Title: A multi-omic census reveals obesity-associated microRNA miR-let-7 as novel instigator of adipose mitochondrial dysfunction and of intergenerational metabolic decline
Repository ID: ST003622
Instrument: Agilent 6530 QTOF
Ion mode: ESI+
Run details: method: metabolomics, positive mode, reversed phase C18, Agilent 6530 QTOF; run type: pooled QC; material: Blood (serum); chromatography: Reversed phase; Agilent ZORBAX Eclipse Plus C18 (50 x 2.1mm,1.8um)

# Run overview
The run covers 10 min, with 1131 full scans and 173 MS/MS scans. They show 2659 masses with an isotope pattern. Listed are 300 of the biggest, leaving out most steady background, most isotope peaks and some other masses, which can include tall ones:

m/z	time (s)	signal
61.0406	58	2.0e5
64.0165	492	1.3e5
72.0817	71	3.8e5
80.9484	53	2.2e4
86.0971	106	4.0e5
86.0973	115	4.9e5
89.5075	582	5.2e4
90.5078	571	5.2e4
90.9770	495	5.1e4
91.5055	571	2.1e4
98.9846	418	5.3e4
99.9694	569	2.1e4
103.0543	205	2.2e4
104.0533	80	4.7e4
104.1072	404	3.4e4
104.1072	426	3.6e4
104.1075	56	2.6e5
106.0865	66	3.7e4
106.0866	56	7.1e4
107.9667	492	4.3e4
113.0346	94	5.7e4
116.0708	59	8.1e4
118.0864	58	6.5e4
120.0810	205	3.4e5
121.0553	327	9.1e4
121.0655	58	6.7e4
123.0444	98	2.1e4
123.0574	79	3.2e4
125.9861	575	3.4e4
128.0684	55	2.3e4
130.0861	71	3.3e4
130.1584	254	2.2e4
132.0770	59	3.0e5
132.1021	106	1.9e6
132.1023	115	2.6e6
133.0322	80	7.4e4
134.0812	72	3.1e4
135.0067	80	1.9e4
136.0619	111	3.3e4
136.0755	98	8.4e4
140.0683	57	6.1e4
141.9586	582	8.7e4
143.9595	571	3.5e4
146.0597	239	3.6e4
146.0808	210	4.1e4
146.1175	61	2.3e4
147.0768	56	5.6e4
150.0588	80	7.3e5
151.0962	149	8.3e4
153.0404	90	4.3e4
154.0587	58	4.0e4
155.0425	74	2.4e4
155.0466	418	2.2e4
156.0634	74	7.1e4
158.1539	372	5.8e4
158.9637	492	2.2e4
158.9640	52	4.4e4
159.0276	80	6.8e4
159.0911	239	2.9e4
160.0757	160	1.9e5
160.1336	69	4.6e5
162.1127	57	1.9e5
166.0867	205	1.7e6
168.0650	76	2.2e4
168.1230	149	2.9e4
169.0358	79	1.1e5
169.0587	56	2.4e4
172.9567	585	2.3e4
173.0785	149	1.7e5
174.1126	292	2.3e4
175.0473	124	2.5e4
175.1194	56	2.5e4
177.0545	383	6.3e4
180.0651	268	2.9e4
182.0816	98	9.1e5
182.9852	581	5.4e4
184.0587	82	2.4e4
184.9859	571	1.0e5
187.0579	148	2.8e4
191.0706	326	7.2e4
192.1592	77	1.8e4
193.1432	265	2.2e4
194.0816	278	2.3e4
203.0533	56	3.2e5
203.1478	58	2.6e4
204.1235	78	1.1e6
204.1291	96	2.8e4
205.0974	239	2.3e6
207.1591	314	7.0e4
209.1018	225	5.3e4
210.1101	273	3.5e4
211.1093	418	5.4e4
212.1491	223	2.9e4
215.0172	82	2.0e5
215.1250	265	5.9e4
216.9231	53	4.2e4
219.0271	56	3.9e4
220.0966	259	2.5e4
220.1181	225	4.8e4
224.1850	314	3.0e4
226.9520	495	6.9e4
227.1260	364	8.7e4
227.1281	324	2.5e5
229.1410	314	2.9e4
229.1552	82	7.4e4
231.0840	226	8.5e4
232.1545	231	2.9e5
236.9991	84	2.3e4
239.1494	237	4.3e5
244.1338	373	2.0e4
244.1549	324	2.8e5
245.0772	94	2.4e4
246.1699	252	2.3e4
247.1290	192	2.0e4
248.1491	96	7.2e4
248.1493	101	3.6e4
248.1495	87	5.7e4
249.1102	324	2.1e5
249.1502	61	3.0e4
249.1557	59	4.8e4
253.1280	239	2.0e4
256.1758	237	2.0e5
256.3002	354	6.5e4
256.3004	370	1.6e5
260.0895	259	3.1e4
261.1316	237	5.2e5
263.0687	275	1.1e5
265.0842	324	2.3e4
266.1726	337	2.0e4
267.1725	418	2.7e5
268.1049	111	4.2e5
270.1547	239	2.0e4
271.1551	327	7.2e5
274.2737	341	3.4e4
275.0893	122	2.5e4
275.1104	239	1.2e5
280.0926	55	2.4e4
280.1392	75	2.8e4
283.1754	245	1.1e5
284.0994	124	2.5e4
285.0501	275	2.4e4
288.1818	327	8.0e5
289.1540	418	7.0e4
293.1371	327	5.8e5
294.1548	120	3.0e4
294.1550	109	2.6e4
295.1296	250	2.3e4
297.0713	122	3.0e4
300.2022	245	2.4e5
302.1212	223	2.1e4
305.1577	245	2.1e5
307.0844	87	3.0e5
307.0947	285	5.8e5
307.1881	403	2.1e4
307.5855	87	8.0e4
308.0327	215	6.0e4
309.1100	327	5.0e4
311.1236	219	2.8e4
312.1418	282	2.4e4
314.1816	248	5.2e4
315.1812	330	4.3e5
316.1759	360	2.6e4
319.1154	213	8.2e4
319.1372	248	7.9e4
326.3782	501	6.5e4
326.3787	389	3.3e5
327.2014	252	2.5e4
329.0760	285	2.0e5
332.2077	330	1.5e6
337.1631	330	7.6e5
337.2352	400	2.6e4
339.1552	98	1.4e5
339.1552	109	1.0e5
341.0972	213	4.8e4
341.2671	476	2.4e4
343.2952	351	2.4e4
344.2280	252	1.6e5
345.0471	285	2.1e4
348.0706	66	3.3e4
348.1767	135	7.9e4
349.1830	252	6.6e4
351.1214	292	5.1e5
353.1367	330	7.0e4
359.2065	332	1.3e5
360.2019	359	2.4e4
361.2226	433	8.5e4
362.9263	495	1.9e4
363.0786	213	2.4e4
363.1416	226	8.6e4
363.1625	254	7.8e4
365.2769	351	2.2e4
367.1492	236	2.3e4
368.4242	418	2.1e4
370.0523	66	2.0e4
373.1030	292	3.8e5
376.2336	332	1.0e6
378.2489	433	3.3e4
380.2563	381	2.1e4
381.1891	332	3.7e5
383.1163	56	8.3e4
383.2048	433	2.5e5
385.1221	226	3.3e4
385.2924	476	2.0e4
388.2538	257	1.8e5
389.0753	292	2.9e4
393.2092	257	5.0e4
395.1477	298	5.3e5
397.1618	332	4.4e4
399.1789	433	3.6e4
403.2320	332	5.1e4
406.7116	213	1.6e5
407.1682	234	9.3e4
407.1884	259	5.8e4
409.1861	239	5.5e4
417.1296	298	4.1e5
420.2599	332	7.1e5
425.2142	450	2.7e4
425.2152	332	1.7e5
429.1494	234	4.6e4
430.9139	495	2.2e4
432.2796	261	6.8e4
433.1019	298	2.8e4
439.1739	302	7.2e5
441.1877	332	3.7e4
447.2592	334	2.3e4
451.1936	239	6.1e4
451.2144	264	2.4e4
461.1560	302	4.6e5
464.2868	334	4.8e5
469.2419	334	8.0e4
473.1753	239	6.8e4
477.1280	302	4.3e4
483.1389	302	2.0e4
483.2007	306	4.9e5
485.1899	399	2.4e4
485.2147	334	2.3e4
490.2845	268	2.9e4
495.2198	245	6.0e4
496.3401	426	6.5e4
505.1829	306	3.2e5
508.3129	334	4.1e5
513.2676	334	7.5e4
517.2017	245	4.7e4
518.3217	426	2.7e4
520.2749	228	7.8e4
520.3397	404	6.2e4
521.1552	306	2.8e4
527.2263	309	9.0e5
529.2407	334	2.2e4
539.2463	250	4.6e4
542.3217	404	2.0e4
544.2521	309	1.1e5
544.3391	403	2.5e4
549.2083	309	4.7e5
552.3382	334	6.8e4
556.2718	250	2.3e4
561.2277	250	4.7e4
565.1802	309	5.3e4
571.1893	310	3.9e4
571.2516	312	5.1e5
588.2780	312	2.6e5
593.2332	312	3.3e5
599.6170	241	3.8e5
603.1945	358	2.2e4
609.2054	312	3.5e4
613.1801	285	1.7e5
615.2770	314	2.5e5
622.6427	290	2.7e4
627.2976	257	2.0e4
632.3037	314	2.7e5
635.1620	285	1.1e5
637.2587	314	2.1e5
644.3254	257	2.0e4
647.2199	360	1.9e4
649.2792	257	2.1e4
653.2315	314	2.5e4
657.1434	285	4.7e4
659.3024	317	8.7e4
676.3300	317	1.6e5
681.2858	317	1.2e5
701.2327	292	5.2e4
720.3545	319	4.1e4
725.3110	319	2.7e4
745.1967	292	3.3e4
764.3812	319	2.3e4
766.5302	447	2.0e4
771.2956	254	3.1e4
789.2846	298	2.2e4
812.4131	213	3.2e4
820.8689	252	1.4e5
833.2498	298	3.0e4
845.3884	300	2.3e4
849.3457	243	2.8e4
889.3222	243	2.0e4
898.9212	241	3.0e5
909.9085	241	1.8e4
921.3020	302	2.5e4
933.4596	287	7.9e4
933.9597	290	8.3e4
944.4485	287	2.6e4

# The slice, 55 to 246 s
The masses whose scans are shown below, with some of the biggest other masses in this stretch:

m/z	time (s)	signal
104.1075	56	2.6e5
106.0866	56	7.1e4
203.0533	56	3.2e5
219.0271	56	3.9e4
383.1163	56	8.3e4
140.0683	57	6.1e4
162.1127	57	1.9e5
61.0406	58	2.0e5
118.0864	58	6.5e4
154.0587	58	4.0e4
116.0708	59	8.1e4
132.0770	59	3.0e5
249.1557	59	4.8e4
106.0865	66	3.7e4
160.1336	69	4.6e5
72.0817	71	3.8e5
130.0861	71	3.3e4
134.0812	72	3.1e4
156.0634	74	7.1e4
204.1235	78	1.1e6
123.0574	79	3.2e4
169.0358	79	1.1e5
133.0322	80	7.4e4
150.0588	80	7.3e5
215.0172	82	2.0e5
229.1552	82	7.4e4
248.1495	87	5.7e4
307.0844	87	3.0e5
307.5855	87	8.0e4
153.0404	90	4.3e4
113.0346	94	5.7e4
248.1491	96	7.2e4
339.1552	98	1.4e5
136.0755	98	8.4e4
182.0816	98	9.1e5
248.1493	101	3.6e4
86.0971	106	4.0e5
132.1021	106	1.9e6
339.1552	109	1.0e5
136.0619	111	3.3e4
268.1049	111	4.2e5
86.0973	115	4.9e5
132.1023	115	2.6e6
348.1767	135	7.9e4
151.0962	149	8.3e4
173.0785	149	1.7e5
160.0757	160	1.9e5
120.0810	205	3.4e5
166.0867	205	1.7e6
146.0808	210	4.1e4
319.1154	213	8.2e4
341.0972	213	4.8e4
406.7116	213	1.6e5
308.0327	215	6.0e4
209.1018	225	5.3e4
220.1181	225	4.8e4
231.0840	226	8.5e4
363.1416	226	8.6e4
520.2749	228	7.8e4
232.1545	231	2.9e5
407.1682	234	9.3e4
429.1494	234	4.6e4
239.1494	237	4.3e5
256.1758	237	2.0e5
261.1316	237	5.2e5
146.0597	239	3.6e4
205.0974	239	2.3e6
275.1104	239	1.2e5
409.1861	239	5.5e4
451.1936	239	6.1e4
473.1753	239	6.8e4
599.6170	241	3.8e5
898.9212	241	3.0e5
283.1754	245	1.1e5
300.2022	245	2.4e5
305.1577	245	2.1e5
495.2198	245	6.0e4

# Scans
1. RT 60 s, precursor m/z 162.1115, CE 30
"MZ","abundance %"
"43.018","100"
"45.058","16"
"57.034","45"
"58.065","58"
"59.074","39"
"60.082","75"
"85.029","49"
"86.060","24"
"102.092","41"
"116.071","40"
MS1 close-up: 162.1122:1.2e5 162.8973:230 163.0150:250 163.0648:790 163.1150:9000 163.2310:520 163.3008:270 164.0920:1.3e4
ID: Composition C7H16NO3+; not identified further. (p = 1.00). Class: Organonitrogen compounds.
Annotated peaks: m/z 43.018 C2H3O+; m/z 57.034 C3H5O+; m/z 58.065 C3H8N+; m/z 60.082 C3H10N+; m/z 85.029 C4H5O2+; m/z 86.060 C4H8NO+ (C3H8O2 lost); m/z 102.092 C5H12NO+ (C2H4O2 lost); m/z 116.071 C5H10NO2+ (C2H6O lost)

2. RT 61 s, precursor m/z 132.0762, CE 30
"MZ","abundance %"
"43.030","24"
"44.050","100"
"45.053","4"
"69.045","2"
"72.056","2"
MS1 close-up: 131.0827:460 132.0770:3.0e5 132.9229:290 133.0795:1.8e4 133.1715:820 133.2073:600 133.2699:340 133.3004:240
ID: C4H10N3O2+; most likely C4H9N3O2 as [M+H]+. No structure assigned. (p = 0.97). Class: Carboxylic acids and derivatives.
Chance of each structure for C4H9N3O2 [M+H]+: Creatine, CN(CC(=O)O)C(=N)N, p=38%; other, p=62%
Annotated peaks: m/z 44.050 C2H6N+ (C2H4N2O2 lost)

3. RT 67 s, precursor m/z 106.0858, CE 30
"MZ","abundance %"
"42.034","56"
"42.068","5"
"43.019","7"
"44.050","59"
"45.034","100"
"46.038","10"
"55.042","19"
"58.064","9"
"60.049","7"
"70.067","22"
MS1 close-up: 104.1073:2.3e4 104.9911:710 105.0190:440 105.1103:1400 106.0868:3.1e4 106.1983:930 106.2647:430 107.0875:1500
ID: Composition C4H12NO2+; not identified further. (p = 0.98).
Annotated peaks: m/z 42.034 C2H4N+; m/z 43.019 C2H3O+; m/z 44.050 C2H6N+ (C2H6O2 lost); m/z 45.034 C2H5O+ (C2H7NO lost); m/z 58.064 C3H8N+ (CH4O2 lost); m/z 70.067 C4H8N+ (2 H2O lost)

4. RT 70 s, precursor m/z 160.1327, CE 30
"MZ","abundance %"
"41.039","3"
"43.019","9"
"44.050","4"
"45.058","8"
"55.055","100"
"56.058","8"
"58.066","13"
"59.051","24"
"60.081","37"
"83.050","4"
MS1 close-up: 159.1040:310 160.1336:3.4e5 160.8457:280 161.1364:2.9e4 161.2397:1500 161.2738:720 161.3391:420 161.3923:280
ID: Composition C8H18NO2+; not identified further. (p = 1.00).
Annotated peaks: m/z 43.019 C2H3O+; m/z 44.050 C2H6N+; m/z 55.055 C4H7+; m/z 58.066 C3H8N+; m/z 60.081 C3H10N+; m/z 83.050 C5H7O+

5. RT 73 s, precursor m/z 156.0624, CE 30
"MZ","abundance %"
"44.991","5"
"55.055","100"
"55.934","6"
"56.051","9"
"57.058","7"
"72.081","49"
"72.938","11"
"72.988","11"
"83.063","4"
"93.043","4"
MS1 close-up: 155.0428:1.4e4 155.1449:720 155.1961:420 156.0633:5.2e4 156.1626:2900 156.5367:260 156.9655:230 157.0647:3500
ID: C5H11NNaO3+; most likely C5H11NO3 as [M+Na]+. No structure assigned. (p = 0.92). Class: Carboxylic acids and derivatives. This ion alone may not settle the call.
Annotated peaks: m/z 55.055 C4H7+; m/z 56.051 C3H6N+; m/z 72.081 C4H10N+ (CHNaO3 lost)

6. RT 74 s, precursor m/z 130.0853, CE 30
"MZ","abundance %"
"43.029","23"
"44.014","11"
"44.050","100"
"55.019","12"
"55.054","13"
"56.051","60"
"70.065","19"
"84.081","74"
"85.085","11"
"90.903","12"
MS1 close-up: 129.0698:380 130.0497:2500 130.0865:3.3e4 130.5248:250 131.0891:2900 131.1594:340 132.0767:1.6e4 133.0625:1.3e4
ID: C6H12NO2+; most likely C6H11NO2 as [M+H]+. No structure assigned. (p = 0.84). Class: Carboxylic acids and derivatives.
Annotated peaks: m/z 44.014 CH2NO+ (C5H10O lost); m/z 44.050 C2H6N+ (C4H6O2 lost); m/z 55.019 C3H3O+ (C3H9NO lost); m/z 55.054 C4H7+ (C2H5NO2 lost); m/z 56.051 C3H6N+ (C3H6O2 lost); m/z 70.065 C4H8N+ (C2H4O2 lost); m/z 84.081 C5H10N+ (CH2O2 lost)

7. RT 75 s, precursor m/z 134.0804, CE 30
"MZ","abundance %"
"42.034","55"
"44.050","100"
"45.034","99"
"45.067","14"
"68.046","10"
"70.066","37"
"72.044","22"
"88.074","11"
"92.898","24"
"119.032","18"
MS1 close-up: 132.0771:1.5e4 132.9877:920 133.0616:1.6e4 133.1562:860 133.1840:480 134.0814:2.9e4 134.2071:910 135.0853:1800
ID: C5H12NO3+; most likely C5H11NO3 as [M+H]+. No structure assigned. (p = 0.94). Class: Carboxylic acids and derivatives.
Chance of each structure for C5H11NO3 [M+H]+: N,N-Bis(2-hydroxyethyl)formamide, O=CN(CCO)CCO, p=32%; other, p=68%
Annotated peaks: m/z 42.034 C2H4N+ (C3H8O3 lost); m/z 44.050 C2H6N+ (C3H6O3 lost); m/z 45.034 C2H5O+ (C3H7NO2 lost); m/z 70.066 C4H8N+ (CH2O2 + H2O lost); m/z 72.044 C3H6NO+ (C2H6O2 lost)

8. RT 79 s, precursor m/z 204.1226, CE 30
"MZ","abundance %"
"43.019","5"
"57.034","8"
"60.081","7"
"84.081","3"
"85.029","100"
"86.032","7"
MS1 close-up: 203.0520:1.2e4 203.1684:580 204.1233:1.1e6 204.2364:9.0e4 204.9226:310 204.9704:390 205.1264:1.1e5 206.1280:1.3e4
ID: C9H18NO4, seen as [M]+. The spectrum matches Acetylcarnitine, CC(=O)OC(CC(=O)O)C[N+](C)(C)C (MSI level 2). (Lipids and lipid-like molecules / Fatty Acyls).
Annotated peaks: m/z 43.019 C2H3O+; m/z 57.034 C3H5O+; m/z 60.081 C3H10N+ protonated trimethylamine; m/z 84.081 C5H10N+; m/z 85.029 C4H5O2+ acylcarnitine marker

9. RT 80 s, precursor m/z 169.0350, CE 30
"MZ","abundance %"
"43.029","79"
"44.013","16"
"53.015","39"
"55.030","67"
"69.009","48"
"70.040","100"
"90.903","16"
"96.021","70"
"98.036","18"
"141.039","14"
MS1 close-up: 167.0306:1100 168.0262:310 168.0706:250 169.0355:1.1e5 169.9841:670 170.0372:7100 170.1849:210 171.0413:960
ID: [M+H]+, C5H4N4O3, O=c1[nH]c(=O)c2[nH]c(=O)[nH]c2[nH]1, Uric acid [level 2]. (Organoheterocyclic compounds / Imidazopyrimidines).
Annotated peaks: m/z 44.013 CH2NO+; m/z 55.030 C2H3N2+; m/z 69.009 C2HN2O+; m/z 98.036 C3H4N3O+ (C2HNO2 lost)

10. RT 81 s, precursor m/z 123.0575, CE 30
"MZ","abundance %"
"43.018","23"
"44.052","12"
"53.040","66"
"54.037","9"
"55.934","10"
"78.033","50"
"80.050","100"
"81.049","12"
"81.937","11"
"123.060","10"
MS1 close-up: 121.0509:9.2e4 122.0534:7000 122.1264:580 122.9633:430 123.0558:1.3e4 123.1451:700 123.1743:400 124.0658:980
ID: By mass alone: 80.050 C5H6N+, 53.040 C4H5+, 43.018 C2H3O+.

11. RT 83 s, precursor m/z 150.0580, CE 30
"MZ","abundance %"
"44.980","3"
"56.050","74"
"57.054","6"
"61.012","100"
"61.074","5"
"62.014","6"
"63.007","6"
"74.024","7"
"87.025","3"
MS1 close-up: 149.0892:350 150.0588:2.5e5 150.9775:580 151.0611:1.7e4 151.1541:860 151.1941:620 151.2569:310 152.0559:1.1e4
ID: Putatively Methionine (C5H11NO2S, [M+H]+): CSCCC(N)C(=O)O. Compound class: Carboxylic acids and derivatives.
Annotated peaks: m/z 44.980 CHS+; m/z 56.050 C3H6N+ (C2H6O2S lost); m/z 61.012 C2H5S+ (C3H7NO2 lost); m/z 74.024 C2H4NO2+ (C3H8S lost); m/z 87.025 C4H7S+ (CH5NO2 lost)

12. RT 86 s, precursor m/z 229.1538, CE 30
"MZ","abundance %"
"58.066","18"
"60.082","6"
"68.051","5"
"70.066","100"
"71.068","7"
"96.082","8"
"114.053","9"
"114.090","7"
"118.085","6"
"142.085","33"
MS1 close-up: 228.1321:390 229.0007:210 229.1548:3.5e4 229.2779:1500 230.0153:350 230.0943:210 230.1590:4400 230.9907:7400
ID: Composition C11H21N2O3+; not identified further. (p = 0.99). Class: Carboxylic acids and derivatives.
Annotated peaks: m/z 58.066 C3H8N+; m/z 60.082 C3H10N+; m/z 68.051 C4H6N+; m/z 70.066 C4H8N+; m/z 96.082 C6H10N+; m/z 114.090 C6H12NO+; m/z 118.085 C5H12NO2+; m/z 142.085 C7H12NO2+ (C4H9NO lost)

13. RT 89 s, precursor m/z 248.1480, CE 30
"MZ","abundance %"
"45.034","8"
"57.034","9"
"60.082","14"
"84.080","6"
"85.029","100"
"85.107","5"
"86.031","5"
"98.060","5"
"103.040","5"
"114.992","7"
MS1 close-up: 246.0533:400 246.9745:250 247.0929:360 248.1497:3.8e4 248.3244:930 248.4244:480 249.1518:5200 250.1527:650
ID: CAR 4:0;O, C11H21NO5, [M+H]+; acylcarnitine by its class-specific fragments.
Annotated peaks: m/z 45.034 C2H5O+; m/z 57.034 C3H5O+; m/z 60.082 C3H10N+; m/z 84.080 C5H10N+; m/z 85.029 C4H5O2+; m/z 98.060 C5H8NO+; m/z 103.040 C4H7O3+

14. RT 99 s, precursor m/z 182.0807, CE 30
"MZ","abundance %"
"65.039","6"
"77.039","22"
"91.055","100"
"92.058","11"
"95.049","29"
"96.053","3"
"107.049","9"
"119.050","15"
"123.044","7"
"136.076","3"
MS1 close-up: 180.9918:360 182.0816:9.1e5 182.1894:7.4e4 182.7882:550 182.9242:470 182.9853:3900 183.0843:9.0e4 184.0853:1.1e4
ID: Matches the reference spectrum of Tyrosine. Formula C9H11NO3, ion [M+H]+, structure NC(Cc1ccc(O)cc1)C(=O)O. (Carboxylic acids and derivatives).
Annotated peaks: m/z 65.039 C5H5+; m/z 77.039 C6H5+ phenyl; m/z 91.055 C7H7+ benzyl/tropylium; m/z 95.049 C6H7O+ (C3H5NO2 lost); m/z 107.049 C7H7O+ hydroxybenzyl; m/z 119.050 C8H7O+ (CH5NO2 lost); m/z 123.044 C7H7O2+ (C2H5NO lost); m/z 136.076 C8H10NO+ tyrosine immonium

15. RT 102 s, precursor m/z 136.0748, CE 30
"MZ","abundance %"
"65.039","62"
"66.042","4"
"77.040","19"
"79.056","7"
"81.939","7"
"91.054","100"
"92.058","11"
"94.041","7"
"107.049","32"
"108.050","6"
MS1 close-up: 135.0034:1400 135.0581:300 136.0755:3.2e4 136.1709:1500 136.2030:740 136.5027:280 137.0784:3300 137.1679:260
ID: Composition C8H10NO+; not identified further. (p = 1.00).
Annotated peaks: m/z 65.039 C5H5+ (C3H5NO lost); m/z 77.040 C6H5+ (C2H5NO lost); m/z 91.054 C7H7+ (CH3NO lost); m/z 107.049 C7H7O+ (CH3N lost)

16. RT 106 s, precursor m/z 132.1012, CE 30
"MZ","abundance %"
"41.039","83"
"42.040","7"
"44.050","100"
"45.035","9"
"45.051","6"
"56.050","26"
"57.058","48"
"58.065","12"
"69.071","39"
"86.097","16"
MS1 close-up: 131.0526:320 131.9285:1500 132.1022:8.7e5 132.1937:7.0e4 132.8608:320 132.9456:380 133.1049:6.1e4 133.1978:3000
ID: C6H14NO2+; most likely C6H13NO2 as [M+H]+. No structure assigned. (p = 0.97). Class: Carboxylic acids and derivatives.
Chance of each structure for C6H13NO2 [M+H]+: Leucine, CC(C)CC(N)C(=O)O, p=39%; Isoleucine, CCC(C)C(N)C(=O)O, p=20%; other, p=41%
Annotated peaks: m/z 41.039 C3H5+ (C3H9NO2 lost); m/z 44.050 C2H6N+ (C4H8O2 lost); m/z 45.035 C2H5O+ (C4H9NO lost); m/z 56.050 C3H6N+ (C3H8O2 lost); m/z 58.065 C3H8N+ (C3H6O2 lost); m/z 69.071 C5H9+ (CH5NO2 lost); m/z 86.097 C5H12N+ (CH2O2 lost)

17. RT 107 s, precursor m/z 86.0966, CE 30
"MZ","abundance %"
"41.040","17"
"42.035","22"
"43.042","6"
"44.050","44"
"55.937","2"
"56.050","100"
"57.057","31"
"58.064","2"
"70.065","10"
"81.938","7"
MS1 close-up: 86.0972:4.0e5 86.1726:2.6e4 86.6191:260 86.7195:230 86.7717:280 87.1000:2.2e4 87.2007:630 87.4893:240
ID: Comes out with scan 16, which has this ion among its fragments, so it may be a piece broken off in the ion source. From this scan alone: C5H12N+; most likely C5H11N as [M+H]+. No structure assigned. (p = 0.96).
Annotated peaks: m/z 41.040 C3H5+ (C2H7N lost); m/z 42.035 C2H4N+ (C3H8 lost); m/z 44.050 C2H6N+ (C3H6 lost); m/z 56.050 C3H6N+ (C2H6 lost); m/z 70.065 C4H8N+ (CH4 lost)

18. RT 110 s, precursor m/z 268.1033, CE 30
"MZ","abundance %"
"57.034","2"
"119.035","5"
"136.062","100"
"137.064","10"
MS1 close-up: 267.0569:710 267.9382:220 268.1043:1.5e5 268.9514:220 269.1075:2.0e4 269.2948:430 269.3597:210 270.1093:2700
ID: Neutral formula C10H13N5O4 ([M+H]+); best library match Adenosine, SMILES c1nc2c(N)ncnc2n1C1OC(CO)C(O)C1O. Compound class: Nucleosides, nucleotides, and analogues / Purine nucleosides.
Annotated peaks: m/z 57.034 C3H5O+; m/z 136.062 C5H6N5+ protonated adenine

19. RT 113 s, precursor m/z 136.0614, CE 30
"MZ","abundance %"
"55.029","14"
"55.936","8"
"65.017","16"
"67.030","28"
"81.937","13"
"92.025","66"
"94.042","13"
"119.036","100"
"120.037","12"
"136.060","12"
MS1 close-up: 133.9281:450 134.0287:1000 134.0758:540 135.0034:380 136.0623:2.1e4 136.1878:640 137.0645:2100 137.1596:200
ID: Comes out with scan 18, whose fragments include this mass, so it may be a piece broken off in the ion source. Without that clue: Composition C5H6N5+; not identified further. (p = 1.00). Class: Imidazopyrimidines.
Annotated peaks: m/z 55.029 C2H3N2+ (C3H3N3 lost); m/z 67.030 C3H3N2+ (C2H3N3 lost); m/z 92.025 C4H2N3+ (CH4N2 lost); m/z 94.042 C4H4N3+ (CH2N2 lost); m/z 119.036 C5H3N4+ (NH3 lost)

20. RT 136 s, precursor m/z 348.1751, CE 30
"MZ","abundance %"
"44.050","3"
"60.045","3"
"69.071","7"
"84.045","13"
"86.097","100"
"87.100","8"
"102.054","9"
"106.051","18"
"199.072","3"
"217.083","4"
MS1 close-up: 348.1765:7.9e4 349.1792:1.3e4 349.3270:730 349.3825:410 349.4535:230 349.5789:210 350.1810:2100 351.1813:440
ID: [M+H]+ of C14H25N3O7; a weak lead is Ile-Glu-Ser, CCC(C)C(N)C(=O)NC(CCC(=O)O)C(=O)NC(CO)C(=O)O or something close to it. (p = 0.55). Class: Polypeptides.
Annotated peaks: m/z 69.071 C5H9+; m/z 84.045 C4H6NO+; m/z 86.097 C5H12N+; m/z 102.054 C4H8NO2+; m/z 106.051 C3H8NO3+; m/z 217.083 C8H13N2O5+

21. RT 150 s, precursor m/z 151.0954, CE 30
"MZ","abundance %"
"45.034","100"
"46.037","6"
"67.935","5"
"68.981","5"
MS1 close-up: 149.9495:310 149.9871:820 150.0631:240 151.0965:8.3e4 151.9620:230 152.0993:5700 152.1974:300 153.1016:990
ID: Composition C6H15O4+; not identified further. (p = 0.99).
Chance of each structure for C6H14O4 [M+H]+: Triethylene glycol, OCCOCCOCCO, p=14%; 2,4-dimethoxybutane-1,3-diol, COCC(O)C(CO)OC, p=7%; other, p=79%
Annotated peaks: m/z 45.034 C2H5O+

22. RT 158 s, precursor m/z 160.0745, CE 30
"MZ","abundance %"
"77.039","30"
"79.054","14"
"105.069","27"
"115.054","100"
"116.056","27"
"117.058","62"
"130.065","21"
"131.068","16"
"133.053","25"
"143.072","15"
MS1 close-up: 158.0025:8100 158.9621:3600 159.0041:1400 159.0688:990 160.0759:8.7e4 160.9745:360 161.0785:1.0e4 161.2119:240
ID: Composition C10H10NO+; not identified further. (p = 1.00).
Annotated peaks: m/z 77.039 C6H5+ (C4H5NO lost); m/z 79.054 C6H7+ (C4H3NO lost); m/z 105.069 C8H9+ (C2HNO lost); m/z 115.054 C9H7+ (CH3NO lost); m/z 130.065 C9H8N+ (CH2O lost)

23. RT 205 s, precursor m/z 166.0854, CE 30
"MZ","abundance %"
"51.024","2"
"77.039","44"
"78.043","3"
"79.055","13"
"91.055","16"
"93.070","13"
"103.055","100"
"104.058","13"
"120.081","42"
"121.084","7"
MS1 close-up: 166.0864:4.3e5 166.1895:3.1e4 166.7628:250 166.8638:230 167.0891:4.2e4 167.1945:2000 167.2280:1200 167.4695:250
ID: Neutral formula C9H11NO2 ([M+H]+); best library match Phenylalanine, SMILES NC(Cc1ccccc1)C(=O)O. Belongs to Carboxylic acids and derivatives.
Annotated peaks: m/z 77.039 C6H5+ phenyl; m/z 79.055 C6H7+ (C3H5NO2 lost); m/z 91.055 C7H7+ benzyl/tropylium; m/z 93.070 C7H9+ (C2H3NO2 lost); m/z 103.055 C8H7+ (CH5NO2 lost); m/z 120.081 C8H10N+ phenylalanine immonium

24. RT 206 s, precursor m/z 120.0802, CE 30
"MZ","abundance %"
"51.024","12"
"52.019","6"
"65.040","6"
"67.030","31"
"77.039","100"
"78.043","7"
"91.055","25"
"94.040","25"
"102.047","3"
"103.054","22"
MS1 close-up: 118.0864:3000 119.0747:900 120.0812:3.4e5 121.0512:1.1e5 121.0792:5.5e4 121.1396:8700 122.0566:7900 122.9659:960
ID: Appears at about the same time as scan 23, whose fragments include this mass, so it may be a piece broken off in the ion source. Without that clue: Composition C8H10N+; not identified further. (p = 1.00).
Annotated peaks: m/z 51.024 C4H3+ (C4H7N lost); m/z 52.019 C3H2N+ (C5H8 lost); m/z 65.040 C5H5+ (C3H5N lost); m/z 77.039 C6H5+ (C2H5N lost); m/z 91.055 C7H7+ (CH3N lost); m/z 103.054 C8H7+ (NH3 lost)

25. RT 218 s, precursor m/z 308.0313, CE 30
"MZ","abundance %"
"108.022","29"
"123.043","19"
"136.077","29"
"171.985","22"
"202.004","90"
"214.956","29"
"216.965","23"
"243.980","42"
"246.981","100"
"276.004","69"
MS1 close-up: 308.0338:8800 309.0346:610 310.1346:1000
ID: No annotation.

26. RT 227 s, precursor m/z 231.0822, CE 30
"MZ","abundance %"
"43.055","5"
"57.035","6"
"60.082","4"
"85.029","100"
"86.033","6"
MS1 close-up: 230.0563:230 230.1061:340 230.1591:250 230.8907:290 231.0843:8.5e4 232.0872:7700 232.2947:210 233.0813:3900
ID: By mass alone: 85.029 C4H5O2+.

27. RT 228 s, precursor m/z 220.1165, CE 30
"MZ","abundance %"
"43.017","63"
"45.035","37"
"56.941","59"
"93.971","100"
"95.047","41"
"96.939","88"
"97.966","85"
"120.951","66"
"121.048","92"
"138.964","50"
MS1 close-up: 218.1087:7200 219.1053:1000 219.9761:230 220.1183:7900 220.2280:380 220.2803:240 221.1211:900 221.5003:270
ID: By mass alone: 43.017 C2H3O+.

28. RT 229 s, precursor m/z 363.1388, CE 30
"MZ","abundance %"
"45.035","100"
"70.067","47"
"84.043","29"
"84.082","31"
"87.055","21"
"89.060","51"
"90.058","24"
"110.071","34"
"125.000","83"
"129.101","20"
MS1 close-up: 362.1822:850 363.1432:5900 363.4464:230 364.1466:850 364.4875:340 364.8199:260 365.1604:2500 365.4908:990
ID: By mass alone: 89.060 C4H9O2+, 87.055 C3H7N2O+, 84.082 C5H10N+, 70.067 C4H8N+, 45.035 C2H5O+.

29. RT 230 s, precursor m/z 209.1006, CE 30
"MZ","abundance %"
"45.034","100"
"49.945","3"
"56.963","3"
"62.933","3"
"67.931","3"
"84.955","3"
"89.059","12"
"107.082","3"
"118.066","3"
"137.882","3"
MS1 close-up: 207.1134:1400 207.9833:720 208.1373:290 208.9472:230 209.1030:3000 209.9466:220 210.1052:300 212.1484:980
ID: Formula candidates: C8H17O6+ 0.30. By mass alone: 89.059 C4H9O2+, 45.034 C2H5O+.

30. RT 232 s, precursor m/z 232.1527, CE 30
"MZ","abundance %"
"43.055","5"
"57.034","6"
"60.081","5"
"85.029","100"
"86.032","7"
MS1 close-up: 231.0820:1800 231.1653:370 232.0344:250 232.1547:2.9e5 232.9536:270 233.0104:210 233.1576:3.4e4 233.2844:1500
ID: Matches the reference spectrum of CAR 4:0: C11H21NO4, ion [M+H]+. Branching and the place of the chain on the backbone are not determined. Compound class: acylcarnitine.
Annotated peaks: m/z 43.055 C3H7+; m/z 57.034 C3H5O+; m/z 60.081 C3H10N+; m/z 85.029 C4H5O2+

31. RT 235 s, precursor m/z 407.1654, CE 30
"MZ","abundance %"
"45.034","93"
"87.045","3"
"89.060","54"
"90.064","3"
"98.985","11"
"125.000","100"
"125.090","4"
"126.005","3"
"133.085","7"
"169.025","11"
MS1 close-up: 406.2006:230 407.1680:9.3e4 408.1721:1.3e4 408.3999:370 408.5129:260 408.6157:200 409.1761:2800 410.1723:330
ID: C14H32O11P+; most likely C14H31O11P as [M+H]+. No structure assigned. (p = 0.95). Class: Organic phosphoric acids and derivatives.
Chance of each structure for C14H31O11P [M+H]+: O=P(O)(O)OCCOCCOCCOCCOCCOCCOCCO (in silico), p=19%; other, p=81%
Annotated peaks: m/z 45.034 C2H5O+; m/z 89.060 C4H9O2+; m/z 98.985 H4O4P+; m/z 125.000 C2H6O4P+; m/z 133.085 C6H13O3+; m/z 169.025 C4H10O5P+

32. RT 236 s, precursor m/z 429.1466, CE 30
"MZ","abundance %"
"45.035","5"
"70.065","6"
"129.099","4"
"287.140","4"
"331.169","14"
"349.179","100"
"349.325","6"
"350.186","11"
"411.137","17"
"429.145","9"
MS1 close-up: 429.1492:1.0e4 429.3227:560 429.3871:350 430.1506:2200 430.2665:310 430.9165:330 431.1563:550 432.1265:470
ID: Elutes with scan 31, and together they fit one molecule, C14H31O11P, as [M+H]+ there and [M+Na]+ here. That would make the ion C14H31NaO11P+.

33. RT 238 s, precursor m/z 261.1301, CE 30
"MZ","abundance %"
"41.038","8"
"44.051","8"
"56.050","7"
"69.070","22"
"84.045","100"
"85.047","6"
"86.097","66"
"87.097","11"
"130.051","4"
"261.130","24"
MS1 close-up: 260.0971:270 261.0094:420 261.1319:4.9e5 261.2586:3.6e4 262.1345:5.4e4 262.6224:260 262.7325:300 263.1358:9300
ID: By mass alone: 86.097 C5H12N+, 84.045 C4H6NO+, 69.070 C5H9+, 56.050 C3H6N+, 44.051 C2H6N+, 41.038 C3H5+.

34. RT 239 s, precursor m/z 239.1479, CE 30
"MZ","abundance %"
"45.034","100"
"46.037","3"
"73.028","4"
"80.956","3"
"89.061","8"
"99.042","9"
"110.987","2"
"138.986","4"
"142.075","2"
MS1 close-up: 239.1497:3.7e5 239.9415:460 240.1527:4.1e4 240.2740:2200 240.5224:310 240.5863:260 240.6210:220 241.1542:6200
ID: [M+H]+ of C10H22O6; a weak lead is pentaethylene glycol, OCCOCCOCCOCCOCCO or something close to it. This spectrum alone may not be enough to confirm it. (p = 0.55).
Chance of each structure for C10H22O6 [M+H]+: pentaethylene glycol, OCCOCCOCCOCCOCCO, p=46%; other, p=54%
Annotated peaks: m/z 45.034 C2H5O+; m/z 89.061 C4H9O2+

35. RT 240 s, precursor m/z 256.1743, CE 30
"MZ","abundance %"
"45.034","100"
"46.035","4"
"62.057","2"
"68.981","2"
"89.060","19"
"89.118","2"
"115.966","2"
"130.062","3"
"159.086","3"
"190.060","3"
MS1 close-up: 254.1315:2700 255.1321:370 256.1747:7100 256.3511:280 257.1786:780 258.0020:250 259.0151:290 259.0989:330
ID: Comes out with scan 34, and the two masses fit one molecule, C10H22O6, as [M+H]+ there and [M+NH4]+ here. So this ion is probably C10H26NO6+.
Annotated peaks: m/z 45.034 C2H5O+; m/z 89.060 C4H9O2+

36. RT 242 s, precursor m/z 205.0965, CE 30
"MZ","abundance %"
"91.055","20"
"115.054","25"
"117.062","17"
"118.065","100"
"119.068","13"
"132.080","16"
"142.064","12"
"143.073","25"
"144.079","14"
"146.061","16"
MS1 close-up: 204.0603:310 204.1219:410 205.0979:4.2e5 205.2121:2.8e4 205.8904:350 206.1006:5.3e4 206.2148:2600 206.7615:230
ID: C11H13N2O2+; most likely C11H12N2O2 as [M+H]+. No structure assigned. (p = 0.86). Class: Indoles and derivatives.
Chance of each structure for C11H12N2O2 [M+H]+: Tryptophan, NC(Cc1c[nH]c2ccccc12)C(=O)O, p=16%; other, p=84%
Annotated peaks: m/z 91.055 C7H7+; m/z 115.054 C9H7+ (C2H6N2O2 lost); m/z 118.065 C8H8N+ (C3H5NO2 lost); m/z 132.080 C9H10N+ (C2H3NO2 lost); m/z 142.064 C10H8N+ (CH5NO2 lost); m/z 144.079 C10H10N+ (CH3NO2 lost); m/z 146.061 C9H8NO+ (C2H5NO lost)

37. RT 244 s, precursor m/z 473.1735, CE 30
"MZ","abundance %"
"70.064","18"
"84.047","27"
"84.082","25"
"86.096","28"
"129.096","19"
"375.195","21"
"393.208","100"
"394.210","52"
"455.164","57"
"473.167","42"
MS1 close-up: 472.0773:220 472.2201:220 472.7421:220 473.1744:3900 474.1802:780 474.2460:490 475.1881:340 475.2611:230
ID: Losses from the precursor: H2O to 455.164, HPO3 to 393.208. By mass alone: 86.096 C5H12N+, 84.082 C5H10N+, 70.064 C4H8N+.

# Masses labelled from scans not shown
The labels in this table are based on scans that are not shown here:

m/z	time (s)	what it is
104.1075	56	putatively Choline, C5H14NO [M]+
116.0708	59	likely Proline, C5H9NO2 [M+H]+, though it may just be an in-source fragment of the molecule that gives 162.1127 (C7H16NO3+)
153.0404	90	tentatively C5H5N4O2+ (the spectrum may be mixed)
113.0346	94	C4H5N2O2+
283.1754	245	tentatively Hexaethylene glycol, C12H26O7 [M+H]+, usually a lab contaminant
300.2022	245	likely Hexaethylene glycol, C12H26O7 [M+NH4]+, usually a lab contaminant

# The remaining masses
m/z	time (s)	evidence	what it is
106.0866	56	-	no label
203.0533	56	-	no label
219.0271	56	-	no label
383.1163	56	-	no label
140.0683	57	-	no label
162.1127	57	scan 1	C7H16NO3+
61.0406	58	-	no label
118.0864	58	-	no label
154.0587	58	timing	probably [M+Na]+ of the molecule that gives 132.0770 (C4H9N3O2)
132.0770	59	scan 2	probably C4H9N3O2 [M+H]+
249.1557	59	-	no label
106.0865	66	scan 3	C4H12NO2+
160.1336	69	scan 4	C8H18NO2+
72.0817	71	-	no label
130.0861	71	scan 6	probably C6H11NO2 [M+H]+
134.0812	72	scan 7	probably C5H11NO3 [M+H]+
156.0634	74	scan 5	probably C5H11NO3 [M+Na]+
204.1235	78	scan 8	putatively Acetylcarnitine, C9H18NO4 [M]+
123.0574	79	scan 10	no label
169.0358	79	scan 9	putatively Uric acid, C5H4N4O3 [M+H]+
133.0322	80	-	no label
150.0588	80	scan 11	putatively Methionine, C5H11NO2S [M+H]+
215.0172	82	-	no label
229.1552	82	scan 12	C11H21N2O3+
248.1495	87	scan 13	CAR 4:0;O, C11H21NO5 [M+H]+
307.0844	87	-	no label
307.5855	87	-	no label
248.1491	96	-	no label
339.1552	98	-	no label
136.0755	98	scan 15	C8H10NO+
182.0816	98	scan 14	putatively Tyrosine, C9H11NO3 [M+H]+
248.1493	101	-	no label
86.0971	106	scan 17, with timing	C5H12N+, probably an in-source fragment of the molecule that gives 132.1021 (C6H13NO2)
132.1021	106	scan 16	probably C6H13NO2 [M+H]+
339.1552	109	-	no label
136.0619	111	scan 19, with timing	C5H6N5+, probably an in-source fragment of the molecule that gives 268.1049 (putatively Adenosine)
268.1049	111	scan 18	putatively Adenosine, C10H13N5O4 [M+H]+
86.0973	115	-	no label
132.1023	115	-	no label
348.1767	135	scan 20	tentatively Ile-Glu-Ser or an isomer, C14H25N3O7 [M+H]+
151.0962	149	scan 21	C6H15O4+
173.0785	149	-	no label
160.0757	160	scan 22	C10H10NO+
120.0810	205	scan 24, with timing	C8H10N+, probably an in-source fragment of the molecule that gives 166.0867 (putatively Phenylalanine)
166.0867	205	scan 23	putatively Phenylalanine, C9H11NO2 [M+H]+
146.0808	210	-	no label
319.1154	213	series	likely a PEG-type polymer or detergent, in a series 44.026 Da apart in neutral mass
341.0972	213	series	likely a PEG-type polymer or detergent, in a series 44.026 Da apart in neutral mass
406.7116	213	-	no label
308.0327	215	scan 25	no label
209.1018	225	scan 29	no label
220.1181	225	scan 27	no label
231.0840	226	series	likely a PEG-type polymer or detergent, in a series 44.026 Da apart in neutral mass
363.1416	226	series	likely a PEG-type polymer or detergent, in a series 44.026 Da apart in neutral mass
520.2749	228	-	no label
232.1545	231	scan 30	putatively CAR 4:0, C11H21NO4 [M+H]+
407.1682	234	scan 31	probably C14H31O11P [M+H]+, in a PEG-type series, so probably a contaminant
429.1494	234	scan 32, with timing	probably [M+Na]+ of the molecule that gives 407.1682 (C14H31O11P), in a PEG-type series, so probably a contaminant
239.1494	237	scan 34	tentatively pentaethylene glycol or an isomer, C10H22O6 [M+H]+, usually a lab contaminant
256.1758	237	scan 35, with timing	probably [M+NH4]+ of the molecule that gives 239.1494 (tentatively pentaethylene glycol or an isomer), usually a lab contaminant
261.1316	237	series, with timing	probably [M+Na]+ of the molecule that gives 239.1494 (tentatively pentaethylene glycol or an isomer), usually a lab contaminant
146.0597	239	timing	probably an in-source fragment of the molecule that gives 205.0974 (C11H12N2O2)
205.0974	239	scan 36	probably C11H12N2O2 [M+H]+
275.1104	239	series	likely a PEG-type polymer or detergent, in a series 44.026 Da apart in neutral mass
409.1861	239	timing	probably [2M+H]+ of the molecule that gives 205.0974 (C11H12N2O2)
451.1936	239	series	likely a PEG-type polymer or detergent, in a series 44.026 Da apart in neutral mass
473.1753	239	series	likely a PEG-type polymer or detergent, in a series 44.026 Da apart in neutral mass
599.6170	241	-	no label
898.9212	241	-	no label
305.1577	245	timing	probably [M+Na]+ of the molecule that gives 300.2022 (likely Hexaethylene glycol), usually a lab contaminant
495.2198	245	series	likely a PEG-type polymer or detergent, in a series 44.026 Da apart in neutral mass

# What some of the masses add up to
- At 59 s, 2 masses probably come from one molecule, C4H9N3O2: 132.0770 [M+H]+ and 154.0587 [M+Na]+.
- At 106 s, 2 masses probably come from one molecule, C6H13NO2: 132.1021 [M+H]+ and 86.0971 fragment.
- At 111 s, 2 masses probably come from one molecule, putatively Adenosine (C10H13N5O4): 268.1049 [M+H]+ and 136.0619 fragment.
- At 205 s, 2 masses probably come from one molecule, putatively Phenylalanine (C9H11NO2): 166.0867 [M+H]+ and 120.0810 fragment.
- At 234 s, 2 masses probably come from one molecule, C14H31O11P, in a PEG-type series, so probably a contaminant: 407.1682 [M+H]+ and 429.1494 [M+Na]+.
- At 237 s, 3 masses probably come from one molecule, tentatively pentaethylene glycol or an isomer (C10H22O6), usually a lab contaminant: 239.1494 [M+H]+, 261.1316 [M+Na]+ and 256.1758 [M+NH4]+.
- At 239 s, 3 masses probably come from one molecule, C11H12N2O2: 205.0974 [M+H]+, 409.1861 [2M+H]+ and 146.0597 fragment.
- At 245 s, 2 masses probably come from one molecule, likely Hexaethylene glycol (C12H26O7), usually a lab contaminant: 300.2022 [M+NH4]+ and 305.1577 [M+Na]+.